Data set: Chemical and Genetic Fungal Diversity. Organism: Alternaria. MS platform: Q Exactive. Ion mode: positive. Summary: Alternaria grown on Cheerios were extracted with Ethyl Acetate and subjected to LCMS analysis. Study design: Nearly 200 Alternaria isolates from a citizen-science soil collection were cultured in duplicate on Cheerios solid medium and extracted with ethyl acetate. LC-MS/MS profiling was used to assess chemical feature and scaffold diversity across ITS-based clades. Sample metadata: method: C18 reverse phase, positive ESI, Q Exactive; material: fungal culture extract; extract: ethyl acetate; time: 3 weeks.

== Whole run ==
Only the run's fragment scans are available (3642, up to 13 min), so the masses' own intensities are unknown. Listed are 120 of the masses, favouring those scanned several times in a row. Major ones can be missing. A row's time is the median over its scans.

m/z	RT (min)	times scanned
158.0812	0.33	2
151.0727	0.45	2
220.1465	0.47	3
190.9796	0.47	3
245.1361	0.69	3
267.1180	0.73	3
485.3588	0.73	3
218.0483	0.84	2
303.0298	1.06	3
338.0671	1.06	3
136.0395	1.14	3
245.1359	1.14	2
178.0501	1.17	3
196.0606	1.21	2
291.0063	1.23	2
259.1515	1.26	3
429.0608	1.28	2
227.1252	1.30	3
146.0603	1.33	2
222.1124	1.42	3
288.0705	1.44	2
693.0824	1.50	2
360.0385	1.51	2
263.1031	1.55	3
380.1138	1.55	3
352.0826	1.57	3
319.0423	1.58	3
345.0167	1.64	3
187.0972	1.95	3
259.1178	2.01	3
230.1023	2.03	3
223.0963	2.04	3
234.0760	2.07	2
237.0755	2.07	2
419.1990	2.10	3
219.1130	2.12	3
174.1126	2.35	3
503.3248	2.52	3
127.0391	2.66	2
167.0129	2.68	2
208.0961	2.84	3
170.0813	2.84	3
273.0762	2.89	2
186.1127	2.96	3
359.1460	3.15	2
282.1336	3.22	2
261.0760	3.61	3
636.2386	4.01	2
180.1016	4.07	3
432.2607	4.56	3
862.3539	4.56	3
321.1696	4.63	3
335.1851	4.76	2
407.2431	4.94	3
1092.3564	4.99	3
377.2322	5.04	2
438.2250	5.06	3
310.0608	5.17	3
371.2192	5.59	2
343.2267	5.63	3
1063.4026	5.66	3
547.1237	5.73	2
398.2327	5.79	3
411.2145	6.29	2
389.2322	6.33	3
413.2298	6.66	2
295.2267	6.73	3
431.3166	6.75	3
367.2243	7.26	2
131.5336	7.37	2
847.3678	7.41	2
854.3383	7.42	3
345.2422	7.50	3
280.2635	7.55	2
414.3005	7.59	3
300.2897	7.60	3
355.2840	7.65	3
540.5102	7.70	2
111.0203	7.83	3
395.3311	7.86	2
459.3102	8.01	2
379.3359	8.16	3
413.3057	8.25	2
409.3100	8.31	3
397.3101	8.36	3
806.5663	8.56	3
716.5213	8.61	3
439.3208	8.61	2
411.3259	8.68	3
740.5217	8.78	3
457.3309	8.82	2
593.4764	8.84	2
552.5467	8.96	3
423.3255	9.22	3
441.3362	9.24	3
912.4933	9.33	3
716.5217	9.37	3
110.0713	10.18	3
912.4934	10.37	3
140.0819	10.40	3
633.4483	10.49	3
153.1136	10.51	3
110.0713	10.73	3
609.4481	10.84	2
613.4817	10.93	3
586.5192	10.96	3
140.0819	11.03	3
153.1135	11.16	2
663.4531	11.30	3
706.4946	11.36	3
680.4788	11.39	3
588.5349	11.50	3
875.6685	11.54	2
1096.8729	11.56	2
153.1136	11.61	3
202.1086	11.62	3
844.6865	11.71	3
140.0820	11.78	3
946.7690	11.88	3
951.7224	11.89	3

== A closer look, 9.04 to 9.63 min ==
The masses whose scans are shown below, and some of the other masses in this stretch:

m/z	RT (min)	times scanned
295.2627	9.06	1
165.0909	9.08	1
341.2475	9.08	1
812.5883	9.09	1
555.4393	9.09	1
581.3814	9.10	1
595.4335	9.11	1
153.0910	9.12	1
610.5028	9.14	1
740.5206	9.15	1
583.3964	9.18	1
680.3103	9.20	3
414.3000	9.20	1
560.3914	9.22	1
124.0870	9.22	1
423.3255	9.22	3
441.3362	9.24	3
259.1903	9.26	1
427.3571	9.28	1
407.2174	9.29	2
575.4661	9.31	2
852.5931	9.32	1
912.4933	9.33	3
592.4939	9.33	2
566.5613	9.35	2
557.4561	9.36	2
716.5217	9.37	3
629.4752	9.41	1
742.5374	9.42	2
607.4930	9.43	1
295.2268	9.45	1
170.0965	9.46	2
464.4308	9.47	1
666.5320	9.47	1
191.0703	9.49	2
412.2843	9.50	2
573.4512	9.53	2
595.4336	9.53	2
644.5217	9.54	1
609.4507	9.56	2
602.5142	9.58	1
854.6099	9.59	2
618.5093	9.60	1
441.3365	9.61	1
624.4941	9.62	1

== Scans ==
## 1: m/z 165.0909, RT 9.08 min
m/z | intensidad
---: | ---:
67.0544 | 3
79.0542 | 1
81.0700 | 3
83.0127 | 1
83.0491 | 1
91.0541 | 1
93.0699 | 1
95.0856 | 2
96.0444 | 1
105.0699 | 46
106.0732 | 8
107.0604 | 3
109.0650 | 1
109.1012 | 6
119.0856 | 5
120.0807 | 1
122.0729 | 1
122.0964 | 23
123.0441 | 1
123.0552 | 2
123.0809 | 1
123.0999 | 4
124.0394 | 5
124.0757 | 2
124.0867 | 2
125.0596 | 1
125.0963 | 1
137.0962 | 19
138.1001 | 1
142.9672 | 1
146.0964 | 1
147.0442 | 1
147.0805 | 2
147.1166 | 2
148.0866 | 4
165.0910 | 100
Composition C10H13O2+; not identified further.
Fragment ions: 165.0910 = C10H13O2+ precursor; 147.0805 = C10H11O+ (loss of H2O); 137.0962 = C9H13O+ (loss of CO); 119.0856 = C9H11+ (loss of CH2O2); 109.1012 = C8H13+ (loss of C2O2); 105.0699 = C8H9+ (loss of C2H4O2); 95.0856 = C7H11+ (loss of C3H2O2); 81.0700 = C6H9+ (loss of C4H4O2); 67.0544 = C5H7+ (loss of C5H6O2)

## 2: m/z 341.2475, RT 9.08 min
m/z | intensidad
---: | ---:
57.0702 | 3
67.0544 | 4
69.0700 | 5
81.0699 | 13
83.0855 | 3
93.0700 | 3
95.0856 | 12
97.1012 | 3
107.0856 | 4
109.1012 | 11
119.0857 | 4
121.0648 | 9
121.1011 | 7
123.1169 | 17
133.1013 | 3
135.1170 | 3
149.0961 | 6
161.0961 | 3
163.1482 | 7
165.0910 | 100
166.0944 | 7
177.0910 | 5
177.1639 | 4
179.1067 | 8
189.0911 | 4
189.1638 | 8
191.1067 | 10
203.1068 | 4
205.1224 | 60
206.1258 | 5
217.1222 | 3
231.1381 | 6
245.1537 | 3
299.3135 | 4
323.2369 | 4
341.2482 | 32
Composition C23H33O2+; not identified further.
Fragment ions: 341.2482 = C23H33O2+ precursor; 231.1381 = C15H19O2+ (loss of C8H14); 205.1224 = C13H17O2+ (loss of C10H16); 203.1068 = C13H15O2+ (loss of C10H18); 191.1067 = C12H15O2+ (loss of C11H18); 189.1638 = C14H21+ (loss of C9H12O2); 189.0911 = C12H13O2+ (loss of C11H20); 179.1067 = C11H15O2+ (loss of C12H18); 177.0910 = C11H13O2+ (loss of C12H20); 165.0910 = C10H13O2+ (loss of C13H20); 163.1482 = C12H19+ (loss of C11H14O2); 149.0961 = C10H13O+ (loss of C13H20O); 123.1169 = C9H15+; 121.1011 = C9H13+; 121.0648 = C8H9O+; 119.0857 = C9H11+; 109.1012 = C8H13+; 95.0856 = C7H11+; 81.0699 = C6H9+; 69.0700 = C5H9+

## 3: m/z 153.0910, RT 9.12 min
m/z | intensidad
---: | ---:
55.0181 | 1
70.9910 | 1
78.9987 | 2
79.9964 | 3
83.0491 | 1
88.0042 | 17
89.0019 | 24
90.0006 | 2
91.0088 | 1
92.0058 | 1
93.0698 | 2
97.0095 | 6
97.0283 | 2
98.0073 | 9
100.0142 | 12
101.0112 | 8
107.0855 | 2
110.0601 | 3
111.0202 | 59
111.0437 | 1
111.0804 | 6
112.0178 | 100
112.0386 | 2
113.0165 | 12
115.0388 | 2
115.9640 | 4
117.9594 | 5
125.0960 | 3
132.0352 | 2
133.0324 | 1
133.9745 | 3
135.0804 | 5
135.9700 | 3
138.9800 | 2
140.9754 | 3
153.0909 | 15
Composition C9H13O2+; not identified further. This scan alone may not settle the call. Much of the strong signal is not assigned to this ion.

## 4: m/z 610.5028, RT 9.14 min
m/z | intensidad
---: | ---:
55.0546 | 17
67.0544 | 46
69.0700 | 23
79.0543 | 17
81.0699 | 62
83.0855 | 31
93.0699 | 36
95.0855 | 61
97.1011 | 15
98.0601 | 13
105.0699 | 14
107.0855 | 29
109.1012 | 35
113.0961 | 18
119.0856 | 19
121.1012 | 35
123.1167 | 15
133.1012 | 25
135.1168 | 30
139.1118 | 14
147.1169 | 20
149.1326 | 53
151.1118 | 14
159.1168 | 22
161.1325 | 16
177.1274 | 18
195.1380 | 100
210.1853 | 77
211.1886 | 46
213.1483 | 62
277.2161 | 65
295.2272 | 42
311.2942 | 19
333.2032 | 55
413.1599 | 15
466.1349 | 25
Composition C36H68NO6+; not identified further. This scan alone may not settle the call.
Fragment ions: 311.2942 = C20H39O2+; 295.2272 = C18H31O3+; 277.2161 = C18H29O2+; 213.1483 = C12H21O3+; 210.1853 = C13H24NO+; 195.1380 = C12H19O2+; 177.1274 = C12H17O+; 161.1325 = C12H17+; 159.1168 = C12H15+; 151.1118 = C10H15O+; 149.1326 = C11H17+; 147.1169 = C11H15+; 139.1118 = C9H15O+; 135.1168 = C10H15+; 133.1012 = C10H13+; 123.1167 = C9H15+; 121.1012 = C9H13+; 119.0856 = C9H11+; 113.0961 = C7H13O+; 109.1012 = C8H13+; 107.0855 = C8H11+; 105.0699 = C8H9+; 97.1011 = C7H13+; 95.0855 = C7H11+; 93.0699 = C7H9+; 83.0855 = C6H11+; 81.0699 = C6H9+; 79.0543 = C6H7+; 69.0700 = C5H9+; 67.0544 = C5H7+; 55.0546 = C4H7+

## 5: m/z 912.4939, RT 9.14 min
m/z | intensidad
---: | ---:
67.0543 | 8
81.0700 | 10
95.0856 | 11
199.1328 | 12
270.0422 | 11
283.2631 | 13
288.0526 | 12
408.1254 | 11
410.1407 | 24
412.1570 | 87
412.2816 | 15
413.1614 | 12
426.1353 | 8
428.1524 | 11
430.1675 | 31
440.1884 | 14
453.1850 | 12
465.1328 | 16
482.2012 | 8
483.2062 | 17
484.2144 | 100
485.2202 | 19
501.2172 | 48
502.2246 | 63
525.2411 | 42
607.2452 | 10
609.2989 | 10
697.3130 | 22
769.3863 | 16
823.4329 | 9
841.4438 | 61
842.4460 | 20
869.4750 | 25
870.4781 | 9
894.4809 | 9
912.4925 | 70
Small ions: 95.0856 C7H11+, 81.0700 C6H9+, 67.0543 C5H7+. Formula: undetermined. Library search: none.

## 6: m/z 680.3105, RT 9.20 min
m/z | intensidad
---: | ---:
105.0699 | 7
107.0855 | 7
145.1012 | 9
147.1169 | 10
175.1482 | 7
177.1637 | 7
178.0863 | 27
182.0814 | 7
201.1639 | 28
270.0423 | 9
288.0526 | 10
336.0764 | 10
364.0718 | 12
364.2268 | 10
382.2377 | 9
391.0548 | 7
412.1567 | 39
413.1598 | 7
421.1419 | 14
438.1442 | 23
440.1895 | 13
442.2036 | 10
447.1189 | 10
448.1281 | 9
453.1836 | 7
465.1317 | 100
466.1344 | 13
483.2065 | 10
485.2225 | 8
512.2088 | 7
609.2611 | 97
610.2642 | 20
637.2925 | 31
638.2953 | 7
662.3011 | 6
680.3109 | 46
Small ions: 147.1169 C11H15+, 145.1012 C11H13+, 107.0855 C8H11+, 105.0699 C8H9+. Formula: undetermined. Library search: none.

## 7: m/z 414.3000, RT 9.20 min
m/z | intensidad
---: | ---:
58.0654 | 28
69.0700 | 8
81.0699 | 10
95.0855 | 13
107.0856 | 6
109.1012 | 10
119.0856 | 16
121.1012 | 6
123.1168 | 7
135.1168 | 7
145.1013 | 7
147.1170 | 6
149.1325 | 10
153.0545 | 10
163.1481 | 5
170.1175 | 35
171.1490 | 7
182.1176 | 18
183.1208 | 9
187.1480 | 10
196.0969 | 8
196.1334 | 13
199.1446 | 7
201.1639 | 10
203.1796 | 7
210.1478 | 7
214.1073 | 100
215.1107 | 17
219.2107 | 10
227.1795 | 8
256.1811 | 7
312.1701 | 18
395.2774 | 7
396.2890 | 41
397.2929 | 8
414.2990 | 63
C26H40NO3+; most likely C26H39NO3 as [M+H]+. No structure assigned.
Fragment ions: 414.2990 = C26H40NO3+ precursor; 396.2890 = C26H38NO2+ (loss of H2O); 227.1795 = C17H23+ (loss of C9H17NO3); 219.2107 = C16H27+ (loss of C10H13NO3); 203.1796 = C15H23+; 201.1639 = C15H21+; 196.1334 = C11H18NO2+; 196.0969 = C10H14NO3+; 187.1480 = C14H19+; 182.1176 = C10H16NO2+; 170.1175 = C9H16NO2+; 163.1481 = C12H19+; 153.0545 = C8H9O3+; 149.1325 = C11H17+; 147.1170 = C11H15+; 145.1013 = C11H13+; 135.1168 = C10H15+; 123.1168 = C9H15+; 121.1012 = C9H13+; 119.0856 = C9H11+; 109.1012 = C8H13+; 107.0856 = C8H11+; 95.0855 = C7H11+; 81.0699 = C6H9+; 69.0700 = C5H9+; 58.0654 = C3H8N+
Candidates for C26H39NO3 [M+H]+, with the chance of each: 8% CC=C(C)C1C=CC2CC(C)CC(C)C2C1C(O)=C1C(=O)C(C(C)CC)N(C)C1=O; 8% Trichobotrysin E, CC=C(C)C1C(C)=CC2CCCC(C)C2C1C(O)=C1C(=O)C(C(C)CC)N(C)C1=O; 84% not listed

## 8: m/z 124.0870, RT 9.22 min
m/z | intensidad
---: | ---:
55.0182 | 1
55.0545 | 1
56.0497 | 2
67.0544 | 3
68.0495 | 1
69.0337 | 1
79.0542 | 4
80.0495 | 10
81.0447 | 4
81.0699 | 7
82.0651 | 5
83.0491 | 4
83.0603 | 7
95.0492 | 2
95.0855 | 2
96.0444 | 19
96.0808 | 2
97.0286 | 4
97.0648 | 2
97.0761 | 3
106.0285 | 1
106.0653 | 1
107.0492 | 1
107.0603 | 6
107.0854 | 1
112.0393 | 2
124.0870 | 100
Composition C6H10N3+; not identified further.

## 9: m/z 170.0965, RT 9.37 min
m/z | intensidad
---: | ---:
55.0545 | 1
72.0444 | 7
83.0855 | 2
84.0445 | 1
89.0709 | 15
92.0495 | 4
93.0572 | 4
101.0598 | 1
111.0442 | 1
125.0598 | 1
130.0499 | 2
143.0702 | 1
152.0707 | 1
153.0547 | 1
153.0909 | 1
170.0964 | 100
Composition C12H12N+; not identified further.

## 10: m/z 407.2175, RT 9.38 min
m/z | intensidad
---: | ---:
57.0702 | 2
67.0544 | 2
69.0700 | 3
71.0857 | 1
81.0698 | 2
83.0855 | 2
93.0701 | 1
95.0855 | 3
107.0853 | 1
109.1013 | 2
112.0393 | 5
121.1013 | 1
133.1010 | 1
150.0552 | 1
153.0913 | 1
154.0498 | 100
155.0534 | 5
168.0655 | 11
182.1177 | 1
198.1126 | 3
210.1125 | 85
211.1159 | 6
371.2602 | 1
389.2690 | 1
Small ions: 168.0655 C8H10NO3+, 154.0498 C7H8NO3+. Ranked ion formulas (unconfirmed): C21H31N2O6+ 0.46. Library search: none.

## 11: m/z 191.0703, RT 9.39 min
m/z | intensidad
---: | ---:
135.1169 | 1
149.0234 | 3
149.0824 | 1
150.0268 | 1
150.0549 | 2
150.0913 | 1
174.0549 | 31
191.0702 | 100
Probably not a sample metabolite as such: calcium adduct ion, CaC5H15N2O3+. This scan alone may not settle the call.

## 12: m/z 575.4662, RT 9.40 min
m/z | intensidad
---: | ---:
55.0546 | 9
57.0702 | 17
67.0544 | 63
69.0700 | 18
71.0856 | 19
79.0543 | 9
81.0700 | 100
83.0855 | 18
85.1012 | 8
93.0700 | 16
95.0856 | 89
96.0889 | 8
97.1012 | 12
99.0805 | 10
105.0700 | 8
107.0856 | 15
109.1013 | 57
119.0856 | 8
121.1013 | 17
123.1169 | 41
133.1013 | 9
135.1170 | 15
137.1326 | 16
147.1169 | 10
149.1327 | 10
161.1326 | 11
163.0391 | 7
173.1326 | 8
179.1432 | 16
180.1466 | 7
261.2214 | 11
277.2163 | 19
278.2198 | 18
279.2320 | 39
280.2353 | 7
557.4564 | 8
Tentative composition C36H63O5+.
Fragment ions: 557.4564 = C36H61O4+ (loss of H2O); 279.2320 = C18H31O2+; 277.2163 = C18H29O2+; 261.2214 = C18H29O+; 179.1432 = C12H19O+; 173.1326 = C13H17+; 163.0391 = C9H7O3+; 161.1326 = C12H17+; 149.1327 = C11H17+; 147.1169 = C11H15+; 137.1326 = C10H17+; 135.1170 = C10H15+; 133.1013 = C10H13+; 123.1169 = C9H15+; 121.1013 = C9H13+; 119.0856 = C9H11+; 109.1013 = C8H13+; 107.0856 = C8H11+; 105.0700 = C8H9+; 99.0805 = C6H11O+; 97.1012 = C7H13+; 95.0856 = C7H11+; 93.0700 = C7H9+; 85.1012 = C6H13+; 83.0855 = C6H11+; 81.0700 = C6H9+; 79.0543 = C6H7+; 71.0856 = C5H11+; 69.0700 = C5H9+; 67.0544 = C5H7+; 57.0702 = C4H9+; 55.0546 = C4H7+

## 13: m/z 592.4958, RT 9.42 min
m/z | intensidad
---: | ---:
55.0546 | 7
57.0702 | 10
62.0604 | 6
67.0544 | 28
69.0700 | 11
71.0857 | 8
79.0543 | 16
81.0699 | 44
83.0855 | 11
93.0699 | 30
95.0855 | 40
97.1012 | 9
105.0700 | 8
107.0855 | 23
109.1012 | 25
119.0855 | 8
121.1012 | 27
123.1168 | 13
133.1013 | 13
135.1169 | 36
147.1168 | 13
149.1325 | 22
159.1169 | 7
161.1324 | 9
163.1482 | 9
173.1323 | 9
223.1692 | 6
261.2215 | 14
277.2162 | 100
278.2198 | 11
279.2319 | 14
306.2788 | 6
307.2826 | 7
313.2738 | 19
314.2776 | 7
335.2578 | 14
Tentative composition C36H66NO5+. This ion alone may not settle the call.
Fragment ions: 335.2578 = C21H35O3+; 313.2738 = C19H37O3+; 306.2788 = C20H36NO+; 279.2319 = C18H31O2+; 277.2162 = C18H29O2+; 261.2215 = C18H29O+; 223.1692 = C14H23O2+; 173.1323 = C13H17+; 163.1482 = C12H19+; 161.1324 = C12H17+; 159.1169 = C12H15+; 149.1325 = C11H17+; 147.1168 = C11H15+; 135.1169 = C10H15+; 133.1013 = C10H13+; 123.1168 = C9H15+; 121.1012 = C9H13+; 119.0855 = C9H11+; 109.1012 = C8H13+; 107.0855 = C8H11+; 105.0700 = C8H9+; 97.1012 = C7H13+; 95.0855 = C7H11+; 93.0699 = C7H9+; 83.0855 = C6H11+; 81.0699 = C6H9+; 79.0543 = C6H7+; 71.0857 = C5H11+; 69.0700 = C5H9+; 67.0544 = C5H7+; 62.0604 = C2H8NO+; 57.0702 = C4H9+; 55.0546 = C4H7+

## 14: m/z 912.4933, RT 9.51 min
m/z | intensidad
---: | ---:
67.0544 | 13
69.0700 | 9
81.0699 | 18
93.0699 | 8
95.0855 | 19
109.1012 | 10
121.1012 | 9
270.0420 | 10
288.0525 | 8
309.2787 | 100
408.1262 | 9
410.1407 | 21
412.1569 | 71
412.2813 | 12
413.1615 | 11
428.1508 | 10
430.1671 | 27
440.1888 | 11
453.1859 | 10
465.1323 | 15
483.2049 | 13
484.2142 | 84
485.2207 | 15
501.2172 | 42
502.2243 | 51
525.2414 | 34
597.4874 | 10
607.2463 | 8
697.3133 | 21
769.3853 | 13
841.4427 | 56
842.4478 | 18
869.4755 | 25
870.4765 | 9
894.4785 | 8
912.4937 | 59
Small ions: 121.1012 C9H13+, 109.1012 C8H13+, 95.0855 C7H11+, 93.0699 C7H9+, 81.0699 C6H9+, 69.0700 C5H9+, 67.0544 C5H7+. Formula: undetermined. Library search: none.

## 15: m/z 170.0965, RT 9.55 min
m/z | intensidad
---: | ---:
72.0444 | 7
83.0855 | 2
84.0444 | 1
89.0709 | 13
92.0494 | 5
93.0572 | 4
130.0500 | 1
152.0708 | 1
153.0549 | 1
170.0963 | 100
Composition C12H12N+; not identified further.

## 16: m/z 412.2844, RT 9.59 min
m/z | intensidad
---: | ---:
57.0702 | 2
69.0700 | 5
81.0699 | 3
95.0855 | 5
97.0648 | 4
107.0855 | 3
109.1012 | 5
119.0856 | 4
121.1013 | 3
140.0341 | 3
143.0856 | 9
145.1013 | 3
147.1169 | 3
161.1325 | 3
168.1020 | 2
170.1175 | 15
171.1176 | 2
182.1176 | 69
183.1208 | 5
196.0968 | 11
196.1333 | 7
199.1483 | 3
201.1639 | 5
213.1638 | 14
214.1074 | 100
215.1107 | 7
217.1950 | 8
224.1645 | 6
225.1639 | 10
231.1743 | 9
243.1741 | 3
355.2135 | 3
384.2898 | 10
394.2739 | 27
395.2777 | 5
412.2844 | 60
Composition C26H38NO3+; not identified further.
Fragment ions: 412.2844 = C26H38NO3+ precursor; 394.2739 = C26H36NO2+ (loss of H2O); 384.2898 = C25H38NO2+ (loss of CO); 231.1743 = C16H23O+ (loss of C10H15NO2); 225.1639 = C17H21+ (loss of C9H17NO3); 224.1645 = C13H22NO2+ (loss of C13H16O); 217.1950 = C16H25+ (loss of C10H13NO3); 213.1638 = C16H21+ (loss of C10H17NO3); 201.1639 = C15H21+; 196.1333 = C11H18NO2+; 196.0968 = C10H14NO3+; 182.1176 = C10H16NO2+; 170.1175 = C9H16NO2+; 143.0856 = C11H11+; 119.0856 = C9H11+; 109.1012 = C8H13+; 97.0648 = C6H9O+; 95.0855 = C7H11+; 69.0700 = C5H9+

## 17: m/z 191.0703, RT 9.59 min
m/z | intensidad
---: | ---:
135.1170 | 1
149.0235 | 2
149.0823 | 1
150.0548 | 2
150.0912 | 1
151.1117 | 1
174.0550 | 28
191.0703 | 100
Composition C11H11O3+; not identified further. This scan alone may not settle the call.

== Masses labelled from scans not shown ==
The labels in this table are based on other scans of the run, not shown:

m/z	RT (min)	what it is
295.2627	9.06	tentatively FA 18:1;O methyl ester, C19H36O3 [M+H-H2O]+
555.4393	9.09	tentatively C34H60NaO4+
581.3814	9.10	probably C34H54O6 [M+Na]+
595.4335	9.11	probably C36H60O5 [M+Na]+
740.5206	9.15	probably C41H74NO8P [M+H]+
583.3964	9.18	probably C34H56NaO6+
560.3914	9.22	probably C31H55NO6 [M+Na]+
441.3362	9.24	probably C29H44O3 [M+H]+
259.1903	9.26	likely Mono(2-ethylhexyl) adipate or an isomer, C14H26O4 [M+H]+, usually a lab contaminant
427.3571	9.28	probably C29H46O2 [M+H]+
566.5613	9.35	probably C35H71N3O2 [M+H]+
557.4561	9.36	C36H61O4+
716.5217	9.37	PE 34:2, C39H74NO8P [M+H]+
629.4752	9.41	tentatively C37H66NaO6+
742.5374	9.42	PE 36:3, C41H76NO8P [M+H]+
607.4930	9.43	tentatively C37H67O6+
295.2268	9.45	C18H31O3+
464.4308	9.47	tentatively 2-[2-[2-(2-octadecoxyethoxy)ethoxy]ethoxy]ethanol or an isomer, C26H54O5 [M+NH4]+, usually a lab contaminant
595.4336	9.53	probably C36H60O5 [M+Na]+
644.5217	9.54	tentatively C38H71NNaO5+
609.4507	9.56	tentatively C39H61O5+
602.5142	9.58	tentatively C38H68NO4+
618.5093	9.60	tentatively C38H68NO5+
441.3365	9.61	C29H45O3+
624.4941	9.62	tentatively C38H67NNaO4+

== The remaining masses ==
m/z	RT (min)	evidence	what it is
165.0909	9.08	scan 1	C10H13O2+
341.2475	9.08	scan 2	C23H33O2+
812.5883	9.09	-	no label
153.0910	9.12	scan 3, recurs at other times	probably C9H13O2+ (the spectrum may be mixed) (perhaps background, or a peak's tail)
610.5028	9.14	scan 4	probably C36H68NO6+
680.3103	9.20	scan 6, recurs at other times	no label (perhaps background, or a peak's tail)
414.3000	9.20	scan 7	probably C26H39NO3 [M+H]+
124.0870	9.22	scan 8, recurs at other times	probably C6H10N3+ (perhaps background, or a peak's tail)
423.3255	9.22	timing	probably [M+H-H2O]+ of the molecule that gives 441.3362 (C29H44O3)
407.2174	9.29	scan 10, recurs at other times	no label (perhaps background, or a peak's tail)
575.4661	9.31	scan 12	tentatively C36H63O5+
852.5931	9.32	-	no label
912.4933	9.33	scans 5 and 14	no label
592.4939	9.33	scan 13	tentatively C36H66NO5+
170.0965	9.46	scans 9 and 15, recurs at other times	probably C12H12N+ (perhaps background, or a peak's tail)
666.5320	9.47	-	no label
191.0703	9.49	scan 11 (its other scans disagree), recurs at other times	probably a calcium adduct ion (perhaps background, or a peak's tail)
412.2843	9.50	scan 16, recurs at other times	C26H38NO3+ (perhaps background, or a peak's tail)
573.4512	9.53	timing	probably [M+H]+ of the molecule that gives 595.4336 (C36H60O5)
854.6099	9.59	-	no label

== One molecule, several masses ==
- At 9.24 min, 2 masses probably come from one molecule, C29H44O3: 441.3362 [M+H]+ and 423.3255 [M+H-H2O]+.
- At 9.53 min, 2 masses probably come from one molecule, C36H60O5: 595.4336 [M+Na]+ and 573.4512 [M+H]+.